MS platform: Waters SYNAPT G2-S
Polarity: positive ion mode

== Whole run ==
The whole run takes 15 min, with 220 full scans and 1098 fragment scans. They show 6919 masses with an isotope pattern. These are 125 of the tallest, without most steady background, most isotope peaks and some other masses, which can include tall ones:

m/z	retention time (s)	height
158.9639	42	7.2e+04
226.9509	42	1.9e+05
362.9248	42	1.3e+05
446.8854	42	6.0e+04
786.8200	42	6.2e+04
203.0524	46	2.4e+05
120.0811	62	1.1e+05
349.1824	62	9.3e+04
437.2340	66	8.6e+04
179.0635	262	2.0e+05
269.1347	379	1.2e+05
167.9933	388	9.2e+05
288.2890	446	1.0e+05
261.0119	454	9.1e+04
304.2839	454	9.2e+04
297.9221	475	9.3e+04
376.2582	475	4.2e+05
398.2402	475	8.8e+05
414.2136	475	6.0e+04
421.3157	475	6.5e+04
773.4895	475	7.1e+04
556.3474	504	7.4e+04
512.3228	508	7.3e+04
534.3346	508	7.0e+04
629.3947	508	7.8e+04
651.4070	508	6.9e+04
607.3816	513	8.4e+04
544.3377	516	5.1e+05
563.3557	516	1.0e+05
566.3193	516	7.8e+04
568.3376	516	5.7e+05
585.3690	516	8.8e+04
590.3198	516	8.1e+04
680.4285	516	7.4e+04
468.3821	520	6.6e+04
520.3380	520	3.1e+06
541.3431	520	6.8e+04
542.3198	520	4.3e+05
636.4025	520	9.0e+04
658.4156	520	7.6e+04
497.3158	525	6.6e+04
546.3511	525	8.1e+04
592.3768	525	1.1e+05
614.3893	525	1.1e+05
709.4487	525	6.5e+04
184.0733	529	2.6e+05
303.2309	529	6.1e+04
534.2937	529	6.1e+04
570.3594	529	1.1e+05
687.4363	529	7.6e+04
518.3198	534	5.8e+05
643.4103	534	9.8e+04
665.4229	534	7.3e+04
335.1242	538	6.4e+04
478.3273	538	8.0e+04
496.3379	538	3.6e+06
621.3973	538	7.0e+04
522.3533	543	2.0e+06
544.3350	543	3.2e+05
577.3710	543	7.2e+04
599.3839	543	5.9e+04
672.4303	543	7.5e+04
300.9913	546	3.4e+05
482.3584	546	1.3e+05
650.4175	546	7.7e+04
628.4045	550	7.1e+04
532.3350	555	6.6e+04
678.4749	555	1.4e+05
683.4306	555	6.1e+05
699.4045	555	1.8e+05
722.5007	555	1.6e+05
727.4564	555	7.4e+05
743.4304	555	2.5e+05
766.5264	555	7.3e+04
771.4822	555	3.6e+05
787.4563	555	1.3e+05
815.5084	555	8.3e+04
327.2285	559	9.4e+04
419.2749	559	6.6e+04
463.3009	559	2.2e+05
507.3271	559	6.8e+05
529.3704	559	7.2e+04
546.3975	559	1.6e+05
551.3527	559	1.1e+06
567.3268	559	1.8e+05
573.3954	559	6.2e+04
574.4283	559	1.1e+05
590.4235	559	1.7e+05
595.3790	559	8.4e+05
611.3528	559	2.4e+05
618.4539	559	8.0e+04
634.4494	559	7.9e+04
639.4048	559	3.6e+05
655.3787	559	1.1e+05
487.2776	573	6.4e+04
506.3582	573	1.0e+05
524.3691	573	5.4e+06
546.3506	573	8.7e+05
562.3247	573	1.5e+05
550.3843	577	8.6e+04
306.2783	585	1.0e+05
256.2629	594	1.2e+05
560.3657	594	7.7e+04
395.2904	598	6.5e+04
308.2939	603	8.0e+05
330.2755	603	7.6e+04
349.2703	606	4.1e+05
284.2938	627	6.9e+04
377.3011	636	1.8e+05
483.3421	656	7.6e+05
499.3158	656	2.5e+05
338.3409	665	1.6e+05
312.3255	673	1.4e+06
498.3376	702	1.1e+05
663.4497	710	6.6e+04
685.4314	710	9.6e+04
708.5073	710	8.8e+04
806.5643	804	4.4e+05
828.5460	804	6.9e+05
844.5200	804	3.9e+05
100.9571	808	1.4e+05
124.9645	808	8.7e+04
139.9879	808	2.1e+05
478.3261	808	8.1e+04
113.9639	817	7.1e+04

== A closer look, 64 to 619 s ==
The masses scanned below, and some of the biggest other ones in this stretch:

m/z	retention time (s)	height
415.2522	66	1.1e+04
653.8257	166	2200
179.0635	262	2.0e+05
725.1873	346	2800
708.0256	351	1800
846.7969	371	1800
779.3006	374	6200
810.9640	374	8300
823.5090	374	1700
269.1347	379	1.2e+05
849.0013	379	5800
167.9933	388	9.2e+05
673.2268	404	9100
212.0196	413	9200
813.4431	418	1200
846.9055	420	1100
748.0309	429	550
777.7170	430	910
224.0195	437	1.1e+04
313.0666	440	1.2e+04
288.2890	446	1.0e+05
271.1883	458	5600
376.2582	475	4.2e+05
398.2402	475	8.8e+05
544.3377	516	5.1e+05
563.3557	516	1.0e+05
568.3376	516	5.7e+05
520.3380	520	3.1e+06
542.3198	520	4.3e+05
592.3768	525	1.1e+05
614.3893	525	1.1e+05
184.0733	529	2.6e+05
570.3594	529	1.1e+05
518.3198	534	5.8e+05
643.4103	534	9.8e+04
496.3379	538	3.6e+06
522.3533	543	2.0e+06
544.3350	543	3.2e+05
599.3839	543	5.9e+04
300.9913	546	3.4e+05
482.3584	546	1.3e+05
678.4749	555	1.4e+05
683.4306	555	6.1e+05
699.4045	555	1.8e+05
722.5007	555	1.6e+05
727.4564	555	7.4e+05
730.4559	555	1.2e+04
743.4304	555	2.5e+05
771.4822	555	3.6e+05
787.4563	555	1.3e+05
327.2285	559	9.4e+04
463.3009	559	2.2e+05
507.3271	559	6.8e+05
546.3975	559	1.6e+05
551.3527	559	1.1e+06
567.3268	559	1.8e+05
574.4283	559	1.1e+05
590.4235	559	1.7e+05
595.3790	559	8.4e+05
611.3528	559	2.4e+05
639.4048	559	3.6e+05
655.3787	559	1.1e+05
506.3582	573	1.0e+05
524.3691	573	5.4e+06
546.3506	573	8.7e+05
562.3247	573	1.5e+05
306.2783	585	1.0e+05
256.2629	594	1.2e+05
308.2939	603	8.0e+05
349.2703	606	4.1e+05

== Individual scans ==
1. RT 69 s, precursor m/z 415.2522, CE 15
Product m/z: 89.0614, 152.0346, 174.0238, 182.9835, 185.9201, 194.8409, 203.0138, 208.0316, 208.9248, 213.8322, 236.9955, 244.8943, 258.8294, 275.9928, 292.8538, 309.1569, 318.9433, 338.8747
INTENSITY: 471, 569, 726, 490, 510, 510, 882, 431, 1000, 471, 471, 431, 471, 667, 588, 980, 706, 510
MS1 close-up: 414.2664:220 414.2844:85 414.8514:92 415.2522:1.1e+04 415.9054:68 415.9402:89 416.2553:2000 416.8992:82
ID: Ion formula probably C18H39O10+. Some main peaks are unassigned, so the spectrum may be mixed.

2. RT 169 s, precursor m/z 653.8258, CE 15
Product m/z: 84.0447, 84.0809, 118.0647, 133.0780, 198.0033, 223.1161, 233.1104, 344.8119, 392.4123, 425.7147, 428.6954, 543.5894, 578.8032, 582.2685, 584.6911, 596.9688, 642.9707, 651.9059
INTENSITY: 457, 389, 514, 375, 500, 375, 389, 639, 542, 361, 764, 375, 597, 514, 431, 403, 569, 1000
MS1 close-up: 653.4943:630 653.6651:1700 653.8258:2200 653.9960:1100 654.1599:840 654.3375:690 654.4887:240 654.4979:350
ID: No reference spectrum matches. Formula: undetermined. The spectrum may be mixed.

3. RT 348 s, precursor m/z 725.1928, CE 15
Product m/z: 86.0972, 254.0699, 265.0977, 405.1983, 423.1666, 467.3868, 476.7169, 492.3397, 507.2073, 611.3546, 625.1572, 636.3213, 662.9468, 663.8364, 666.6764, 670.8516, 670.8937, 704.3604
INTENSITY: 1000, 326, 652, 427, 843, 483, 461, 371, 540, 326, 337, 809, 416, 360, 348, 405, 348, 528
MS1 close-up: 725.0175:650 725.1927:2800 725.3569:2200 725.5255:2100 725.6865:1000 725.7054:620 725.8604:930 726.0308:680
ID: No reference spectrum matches. Formula: undetermined. The spectrum may be mixed.

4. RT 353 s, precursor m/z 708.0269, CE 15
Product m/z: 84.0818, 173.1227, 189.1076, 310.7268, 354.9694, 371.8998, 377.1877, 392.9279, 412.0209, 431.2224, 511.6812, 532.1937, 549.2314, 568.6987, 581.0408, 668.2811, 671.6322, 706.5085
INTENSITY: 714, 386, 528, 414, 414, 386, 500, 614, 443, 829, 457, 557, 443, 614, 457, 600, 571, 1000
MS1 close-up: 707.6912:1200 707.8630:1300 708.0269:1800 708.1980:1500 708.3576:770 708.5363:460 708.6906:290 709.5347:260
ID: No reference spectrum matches. Formula: undetermined. The spectrum may be mixed.

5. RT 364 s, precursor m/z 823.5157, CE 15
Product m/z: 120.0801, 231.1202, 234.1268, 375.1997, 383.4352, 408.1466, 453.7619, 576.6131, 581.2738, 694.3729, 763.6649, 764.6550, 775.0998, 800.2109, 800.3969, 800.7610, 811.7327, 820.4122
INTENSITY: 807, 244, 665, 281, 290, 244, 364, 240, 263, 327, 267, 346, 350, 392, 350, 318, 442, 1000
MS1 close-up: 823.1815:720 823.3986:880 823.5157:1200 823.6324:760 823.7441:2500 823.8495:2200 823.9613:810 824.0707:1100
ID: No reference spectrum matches. Formula: undetermined. The spectrum may be mixed.

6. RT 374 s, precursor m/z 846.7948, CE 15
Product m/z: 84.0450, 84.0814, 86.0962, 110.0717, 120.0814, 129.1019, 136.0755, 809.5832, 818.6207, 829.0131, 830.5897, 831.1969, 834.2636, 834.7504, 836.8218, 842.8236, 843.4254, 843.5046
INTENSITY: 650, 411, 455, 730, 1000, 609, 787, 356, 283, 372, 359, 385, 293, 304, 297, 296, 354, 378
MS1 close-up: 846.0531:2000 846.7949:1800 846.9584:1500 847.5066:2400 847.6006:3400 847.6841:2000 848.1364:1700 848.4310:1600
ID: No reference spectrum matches. Formula: undetermined. The spectrum may be mixed.

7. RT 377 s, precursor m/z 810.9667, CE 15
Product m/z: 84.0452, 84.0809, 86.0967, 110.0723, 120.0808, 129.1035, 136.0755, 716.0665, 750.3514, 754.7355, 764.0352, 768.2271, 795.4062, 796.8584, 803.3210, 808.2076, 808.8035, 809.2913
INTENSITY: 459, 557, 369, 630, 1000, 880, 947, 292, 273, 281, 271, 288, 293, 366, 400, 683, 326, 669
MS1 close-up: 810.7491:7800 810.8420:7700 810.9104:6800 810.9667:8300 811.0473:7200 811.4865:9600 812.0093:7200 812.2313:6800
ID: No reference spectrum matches. Formula: undetermined. The spectrum may be mixed.

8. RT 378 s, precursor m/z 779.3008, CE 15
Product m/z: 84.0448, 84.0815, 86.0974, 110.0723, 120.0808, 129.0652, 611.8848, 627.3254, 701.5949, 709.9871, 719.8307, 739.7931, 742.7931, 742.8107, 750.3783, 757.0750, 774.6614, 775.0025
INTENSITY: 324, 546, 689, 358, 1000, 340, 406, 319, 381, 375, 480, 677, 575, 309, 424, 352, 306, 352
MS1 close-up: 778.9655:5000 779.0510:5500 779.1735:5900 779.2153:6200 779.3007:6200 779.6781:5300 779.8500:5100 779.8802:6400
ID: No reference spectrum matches. Formula: undetermined. The spectrum may be mixed.

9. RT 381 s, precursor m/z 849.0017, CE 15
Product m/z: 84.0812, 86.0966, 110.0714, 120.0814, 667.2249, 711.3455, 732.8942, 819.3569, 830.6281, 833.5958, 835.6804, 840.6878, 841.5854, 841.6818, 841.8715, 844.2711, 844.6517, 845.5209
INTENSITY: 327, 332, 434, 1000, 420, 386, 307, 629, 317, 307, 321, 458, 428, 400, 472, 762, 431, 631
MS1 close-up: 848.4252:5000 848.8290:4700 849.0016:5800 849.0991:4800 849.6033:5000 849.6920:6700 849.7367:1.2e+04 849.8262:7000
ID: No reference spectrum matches. Formula: undetermined. The spectrum may be mixed.

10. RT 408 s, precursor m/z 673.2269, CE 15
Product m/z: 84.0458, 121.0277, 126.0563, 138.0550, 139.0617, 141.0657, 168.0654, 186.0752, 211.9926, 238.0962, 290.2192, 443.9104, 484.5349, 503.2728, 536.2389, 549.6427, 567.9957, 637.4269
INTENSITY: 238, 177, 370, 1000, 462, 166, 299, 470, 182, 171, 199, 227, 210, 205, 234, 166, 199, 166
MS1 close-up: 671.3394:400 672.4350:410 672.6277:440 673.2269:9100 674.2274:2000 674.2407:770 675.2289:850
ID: Ion formula probably C25H41N2O19+. A better scan would help confirm this.

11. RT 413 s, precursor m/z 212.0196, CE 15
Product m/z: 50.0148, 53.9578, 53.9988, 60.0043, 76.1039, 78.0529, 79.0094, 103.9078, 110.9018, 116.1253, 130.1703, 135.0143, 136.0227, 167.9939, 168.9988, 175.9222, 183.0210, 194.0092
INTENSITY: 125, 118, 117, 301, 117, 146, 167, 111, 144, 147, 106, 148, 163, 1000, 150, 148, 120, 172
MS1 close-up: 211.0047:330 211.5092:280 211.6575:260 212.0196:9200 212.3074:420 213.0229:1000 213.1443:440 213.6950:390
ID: Ion formula probably C9H10NOS2+.

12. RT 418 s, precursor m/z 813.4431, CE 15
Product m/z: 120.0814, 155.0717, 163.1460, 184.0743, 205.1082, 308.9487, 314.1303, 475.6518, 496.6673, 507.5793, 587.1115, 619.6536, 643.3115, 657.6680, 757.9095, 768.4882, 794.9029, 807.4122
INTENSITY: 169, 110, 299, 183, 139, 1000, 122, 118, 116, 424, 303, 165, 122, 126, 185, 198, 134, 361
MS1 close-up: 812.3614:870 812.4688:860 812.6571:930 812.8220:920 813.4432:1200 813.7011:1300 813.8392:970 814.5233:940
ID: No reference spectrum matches. Formula: undetermined. The spectrum may be mixed.

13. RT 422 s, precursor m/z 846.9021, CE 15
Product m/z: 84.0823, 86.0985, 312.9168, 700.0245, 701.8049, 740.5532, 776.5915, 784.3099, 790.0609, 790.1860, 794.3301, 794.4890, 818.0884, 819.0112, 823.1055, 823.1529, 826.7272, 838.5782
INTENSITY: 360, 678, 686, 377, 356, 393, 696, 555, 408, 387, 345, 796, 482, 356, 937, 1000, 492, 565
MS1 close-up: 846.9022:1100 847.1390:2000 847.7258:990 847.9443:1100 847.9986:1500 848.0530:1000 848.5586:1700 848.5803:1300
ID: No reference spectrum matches. Formula: undetermined. The spectrum may be mixed.

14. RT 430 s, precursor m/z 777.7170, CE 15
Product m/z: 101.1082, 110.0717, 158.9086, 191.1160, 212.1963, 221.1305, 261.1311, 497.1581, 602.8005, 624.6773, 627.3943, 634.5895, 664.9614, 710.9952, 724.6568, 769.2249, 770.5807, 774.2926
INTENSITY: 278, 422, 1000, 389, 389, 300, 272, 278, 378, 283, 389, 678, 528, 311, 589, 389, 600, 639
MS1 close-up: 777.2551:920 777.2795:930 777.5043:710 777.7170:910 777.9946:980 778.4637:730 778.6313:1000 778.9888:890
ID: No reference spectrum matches. Formula: undetermined. The spectrum may be mixed.

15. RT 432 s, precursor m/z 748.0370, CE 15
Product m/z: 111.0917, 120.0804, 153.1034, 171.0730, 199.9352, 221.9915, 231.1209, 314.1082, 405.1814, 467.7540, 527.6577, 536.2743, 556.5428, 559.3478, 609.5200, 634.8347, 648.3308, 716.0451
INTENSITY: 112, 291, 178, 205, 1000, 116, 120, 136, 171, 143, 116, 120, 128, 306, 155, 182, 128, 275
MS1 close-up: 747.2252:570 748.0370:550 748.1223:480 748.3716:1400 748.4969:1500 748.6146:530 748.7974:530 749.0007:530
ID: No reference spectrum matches. Formula: undetermined. The spectrum may be mixed.

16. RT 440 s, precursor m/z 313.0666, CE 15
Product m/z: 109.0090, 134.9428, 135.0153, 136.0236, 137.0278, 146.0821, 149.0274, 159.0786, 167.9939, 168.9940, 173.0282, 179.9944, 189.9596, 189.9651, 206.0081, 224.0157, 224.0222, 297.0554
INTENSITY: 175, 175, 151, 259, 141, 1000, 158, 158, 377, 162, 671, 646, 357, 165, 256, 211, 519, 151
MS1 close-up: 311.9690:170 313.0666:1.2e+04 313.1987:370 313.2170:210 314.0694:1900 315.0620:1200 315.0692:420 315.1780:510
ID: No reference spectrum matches. Formula: undetermined.

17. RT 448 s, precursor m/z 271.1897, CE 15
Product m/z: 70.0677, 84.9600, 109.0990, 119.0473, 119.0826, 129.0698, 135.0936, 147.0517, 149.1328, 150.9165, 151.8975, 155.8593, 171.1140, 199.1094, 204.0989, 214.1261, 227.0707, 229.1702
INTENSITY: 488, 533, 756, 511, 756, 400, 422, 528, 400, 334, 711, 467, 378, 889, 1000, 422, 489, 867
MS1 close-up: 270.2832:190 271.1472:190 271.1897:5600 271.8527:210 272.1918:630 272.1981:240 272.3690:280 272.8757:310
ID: Ion formula probably C15H27O4+. This spectrum alone may not be enough to confirm it. Some main peaks are unassigned, so the spectrum may be mixed.

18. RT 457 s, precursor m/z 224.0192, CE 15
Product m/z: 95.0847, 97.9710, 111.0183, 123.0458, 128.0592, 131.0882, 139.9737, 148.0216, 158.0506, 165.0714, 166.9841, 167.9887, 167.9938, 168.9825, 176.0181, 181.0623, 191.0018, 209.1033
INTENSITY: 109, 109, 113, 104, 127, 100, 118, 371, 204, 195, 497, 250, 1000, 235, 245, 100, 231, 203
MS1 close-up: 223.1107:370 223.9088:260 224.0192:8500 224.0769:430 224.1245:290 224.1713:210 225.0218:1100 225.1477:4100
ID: Ion formula probably C10H10NOS2+. This spectrum alone may not be enough to confirm it. Some main peaks are unassigned, so the spectrum may be mixed.

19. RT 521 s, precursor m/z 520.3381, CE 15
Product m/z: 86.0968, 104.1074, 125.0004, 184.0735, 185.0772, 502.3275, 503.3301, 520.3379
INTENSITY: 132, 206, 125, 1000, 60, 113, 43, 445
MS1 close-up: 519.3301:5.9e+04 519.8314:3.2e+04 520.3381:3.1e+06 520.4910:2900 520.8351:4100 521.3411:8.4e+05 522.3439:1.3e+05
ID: Level 3: LPC 18:2 | C26H50NO7P | [M+H]+.
Peak formulas, by exact mass:
  520.3379 C26H51NO7P+ precursor
  184.0735 C5H15NO4P+
  125.0004 C2H6O4P+
  104.1074 C5H14NO+
  86.0968 C5H12N+

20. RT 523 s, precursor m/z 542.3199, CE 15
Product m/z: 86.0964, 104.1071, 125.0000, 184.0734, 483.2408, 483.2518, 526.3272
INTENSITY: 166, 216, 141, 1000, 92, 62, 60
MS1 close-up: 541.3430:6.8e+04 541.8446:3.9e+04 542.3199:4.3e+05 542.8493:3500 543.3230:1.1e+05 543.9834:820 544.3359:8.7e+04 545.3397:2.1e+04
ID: Comes out with scan 19, and the two masses fit one molecule, C26H50NO7P, as [M+H]+ there and [M+Na]+ here. The ion is then C26H50NNaO7P+.
Peak formulas, by exact mass:
  483.2518 C23H41NaO7P+
  104.1071 C5H14NO+
  86.0964 C5H12N+

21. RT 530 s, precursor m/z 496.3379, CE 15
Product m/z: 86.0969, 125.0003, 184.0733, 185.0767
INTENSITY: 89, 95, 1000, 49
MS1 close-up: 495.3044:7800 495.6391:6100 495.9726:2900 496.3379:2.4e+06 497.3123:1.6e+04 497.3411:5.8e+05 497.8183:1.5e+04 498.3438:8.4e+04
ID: The ion is C24H51NO7P+. (p = 1.00). Class: Glycerophospholipids.
Peak formulas, by exact mass:
  184.0733 C5H15NO4P+
  125.0003 C2H6O4P+
  86.0969 C5H12N+

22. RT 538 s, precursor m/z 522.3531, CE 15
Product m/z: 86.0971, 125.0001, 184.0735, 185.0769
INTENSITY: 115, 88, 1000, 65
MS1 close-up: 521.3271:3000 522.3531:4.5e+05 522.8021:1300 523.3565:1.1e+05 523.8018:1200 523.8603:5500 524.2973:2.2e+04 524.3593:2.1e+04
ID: The ion is C26H53NO7P+. (p = 1.00). Class: Glycerophospholipids.
Peak formulas, by exact mass:
  184.0735 C5H15NO4P+
  125.0001 C2H6O4P+
  86.0971 C5H12N+

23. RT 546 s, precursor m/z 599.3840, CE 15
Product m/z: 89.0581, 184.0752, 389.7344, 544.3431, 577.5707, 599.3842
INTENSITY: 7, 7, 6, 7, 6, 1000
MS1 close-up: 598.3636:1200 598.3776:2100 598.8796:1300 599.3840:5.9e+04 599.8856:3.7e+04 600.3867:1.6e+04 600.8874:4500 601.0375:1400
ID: Reads as multiply charged ion. Another ion of the same compound would help confirm this. (p = 0.90)

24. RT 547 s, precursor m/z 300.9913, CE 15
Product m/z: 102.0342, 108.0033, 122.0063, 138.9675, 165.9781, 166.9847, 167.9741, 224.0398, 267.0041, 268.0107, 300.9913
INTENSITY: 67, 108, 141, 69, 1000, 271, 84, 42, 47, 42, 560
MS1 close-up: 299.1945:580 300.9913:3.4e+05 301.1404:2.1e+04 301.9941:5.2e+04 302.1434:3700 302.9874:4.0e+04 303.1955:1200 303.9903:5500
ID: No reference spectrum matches. Tentative formulas, best first: C10H6FN2O6S+, score 0.70. Top candidate: [M+H]+ of C10H5FN2O6S. Assuming C10H6FN2O6S+: fragment formulas: 122.0063 C6H4NS+, 102.0342 C7H4N+.

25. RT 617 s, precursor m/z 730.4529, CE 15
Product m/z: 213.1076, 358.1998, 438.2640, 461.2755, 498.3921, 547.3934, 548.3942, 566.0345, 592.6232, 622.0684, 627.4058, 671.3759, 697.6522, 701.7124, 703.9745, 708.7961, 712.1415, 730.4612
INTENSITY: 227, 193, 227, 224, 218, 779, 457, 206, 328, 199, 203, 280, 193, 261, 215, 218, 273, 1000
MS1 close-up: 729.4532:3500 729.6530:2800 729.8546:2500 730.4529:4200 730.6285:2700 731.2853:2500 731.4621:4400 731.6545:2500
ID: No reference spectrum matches. Formula: undetermined. The spectrum may be mixed.

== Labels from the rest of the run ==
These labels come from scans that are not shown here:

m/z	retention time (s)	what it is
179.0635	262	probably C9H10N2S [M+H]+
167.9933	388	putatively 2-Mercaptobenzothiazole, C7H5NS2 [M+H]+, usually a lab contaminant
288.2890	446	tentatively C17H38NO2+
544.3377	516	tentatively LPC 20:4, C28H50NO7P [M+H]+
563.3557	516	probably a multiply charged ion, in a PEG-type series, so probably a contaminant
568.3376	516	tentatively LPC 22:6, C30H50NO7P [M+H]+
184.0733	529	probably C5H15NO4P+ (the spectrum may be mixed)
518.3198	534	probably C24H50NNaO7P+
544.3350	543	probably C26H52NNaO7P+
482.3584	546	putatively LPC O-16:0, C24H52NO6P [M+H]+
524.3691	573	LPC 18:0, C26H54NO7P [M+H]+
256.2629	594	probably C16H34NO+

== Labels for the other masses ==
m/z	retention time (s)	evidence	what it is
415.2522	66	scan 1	tentatively C18H39O10+ (the spectrum may be mixed)
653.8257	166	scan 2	unknown
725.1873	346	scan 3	unknown
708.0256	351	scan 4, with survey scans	probably an isotope peak of 707.6904
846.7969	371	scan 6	unknown
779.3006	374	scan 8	unknown
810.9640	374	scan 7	unknown
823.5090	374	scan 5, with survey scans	probably an isotope peak of 823.0181
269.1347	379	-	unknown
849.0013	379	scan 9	unknown
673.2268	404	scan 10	tentatively C25H41N2O19+
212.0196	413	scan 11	tentatively C9H10NOS2+
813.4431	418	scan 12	unknown
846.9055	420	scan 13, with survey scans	probably an isotope peak of 846.4076
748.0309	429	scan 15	unknown
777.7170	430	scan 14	unknown
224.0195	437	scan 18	tentatively C10H10NOS2+ (the spectrum may be mixed)
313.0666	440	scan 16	unknown
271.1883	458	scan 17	tentatively C15H27O4+ (the spectrum may be mixed)
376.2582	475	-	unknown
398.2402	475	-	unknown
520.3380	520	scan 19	LPC 18:2, C26H50NO7P [M+H]+
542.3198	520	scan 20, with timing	probably [M+Na]+ of the molecule that gives 520.3380 (LPC 18:2)
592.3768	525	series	probably a PEG-type polymer or detergent, in a series with steps of C2H4O
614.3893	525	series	probably a PEG-type polymer or detergent, in a series with steps of C2H4O
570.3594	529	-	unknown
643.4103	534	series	probably a PEG-type polymer or detergent, in a series with steps of C2H4O
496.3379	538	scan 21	C24H51NO7P+
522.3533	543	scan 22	C26H53NO7P+
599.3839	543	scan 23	probably a multiply charged ion, in a PEG-type series, so probably a contaminant
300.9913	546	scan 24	unknown
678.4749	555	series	probably a PEG-type polymer or detergent, in a series with steps of C2H4O
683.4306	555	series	probably a PEG-type polymer or detergent, in a series with steps of C2H4O
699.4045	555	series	probably a PEG-type polymer or detergent, in a series with steps of C2H4O
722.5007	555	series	probably a PEG-type polymer or detergent, in a series with steps of C2H4O
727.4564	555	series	probably a PEG-type polymer or detergent, in a series with steps of C2H4O
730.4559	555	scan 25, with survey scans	probably an isotope peak of 727.4564
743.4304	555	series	probably a PEG-type polymer or detergent, in a series with steps of C2H4O
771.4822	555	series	probably a PEG-type polymer or detergent, in a series with steps of C2H4O
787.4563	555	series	probably a PEG-type polymer or detergent, in a series with steps of C2H4O
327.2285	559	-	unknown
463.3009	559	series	probably a PEG-type polymer or detergent, in a series with steps of C2H4O
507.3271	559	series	probably a PEG-type polymer or detergent, in a series with steps of C2H4O
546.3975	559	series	probably a PEG-type polymer or detergent, in a series with steps of C2H4O
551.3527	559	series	probably a PEG-type polymer or detergent, in a series with steps of C2H4O
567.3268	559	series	probably a PEG-type polymer or detergent, in a series with steps of C2H4O
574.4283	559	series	probably a PEG-type polymer or detergent, in a series with steps of C2H4O
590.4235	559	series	probably a PEG-type polymer or detergent, in a series with steps of C2H4O
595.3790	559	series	probably a PEG-type polymer or detergent, in a series with steps of C2H4O
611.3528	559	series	probably a PEG-type polymer or detergent, in a series with steps of C2H4O
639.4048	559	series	probably a PEG-type polymer or detergent, in a series with steps of C2H4O
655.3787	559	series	probably a PEG-type polymer or detergent, in a series with steps of C2H4O
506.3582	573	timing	probably [M+H-H2O]+ of the molecule that gives 524.3691 (LPC 18:0)
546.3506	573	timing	probably [M+Na]+ of the molecule that gives 524.3691 (LPC 18:0)
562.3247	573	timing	probably [M+K]+ of the molecule that gives 524.3691 (LPC 18:0)
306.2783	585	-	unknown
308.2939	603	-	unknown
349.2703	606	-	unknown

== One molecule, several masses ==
- At 520 s, 2 masses probably come from one molecule, LPC 18:2 (C26H50NO7P): 520.3380 [M+H]+ and 542.3198 [M+Na]+.
- At 573 s, 4 masses probably come from one molecule, LPC 18:0 (C26H54NO7P): 524.3691 [M+H]+, 546.3506 [M+Na]+, 562.3247 [M+K]+ and 506.3582 [M+H-H2O]+.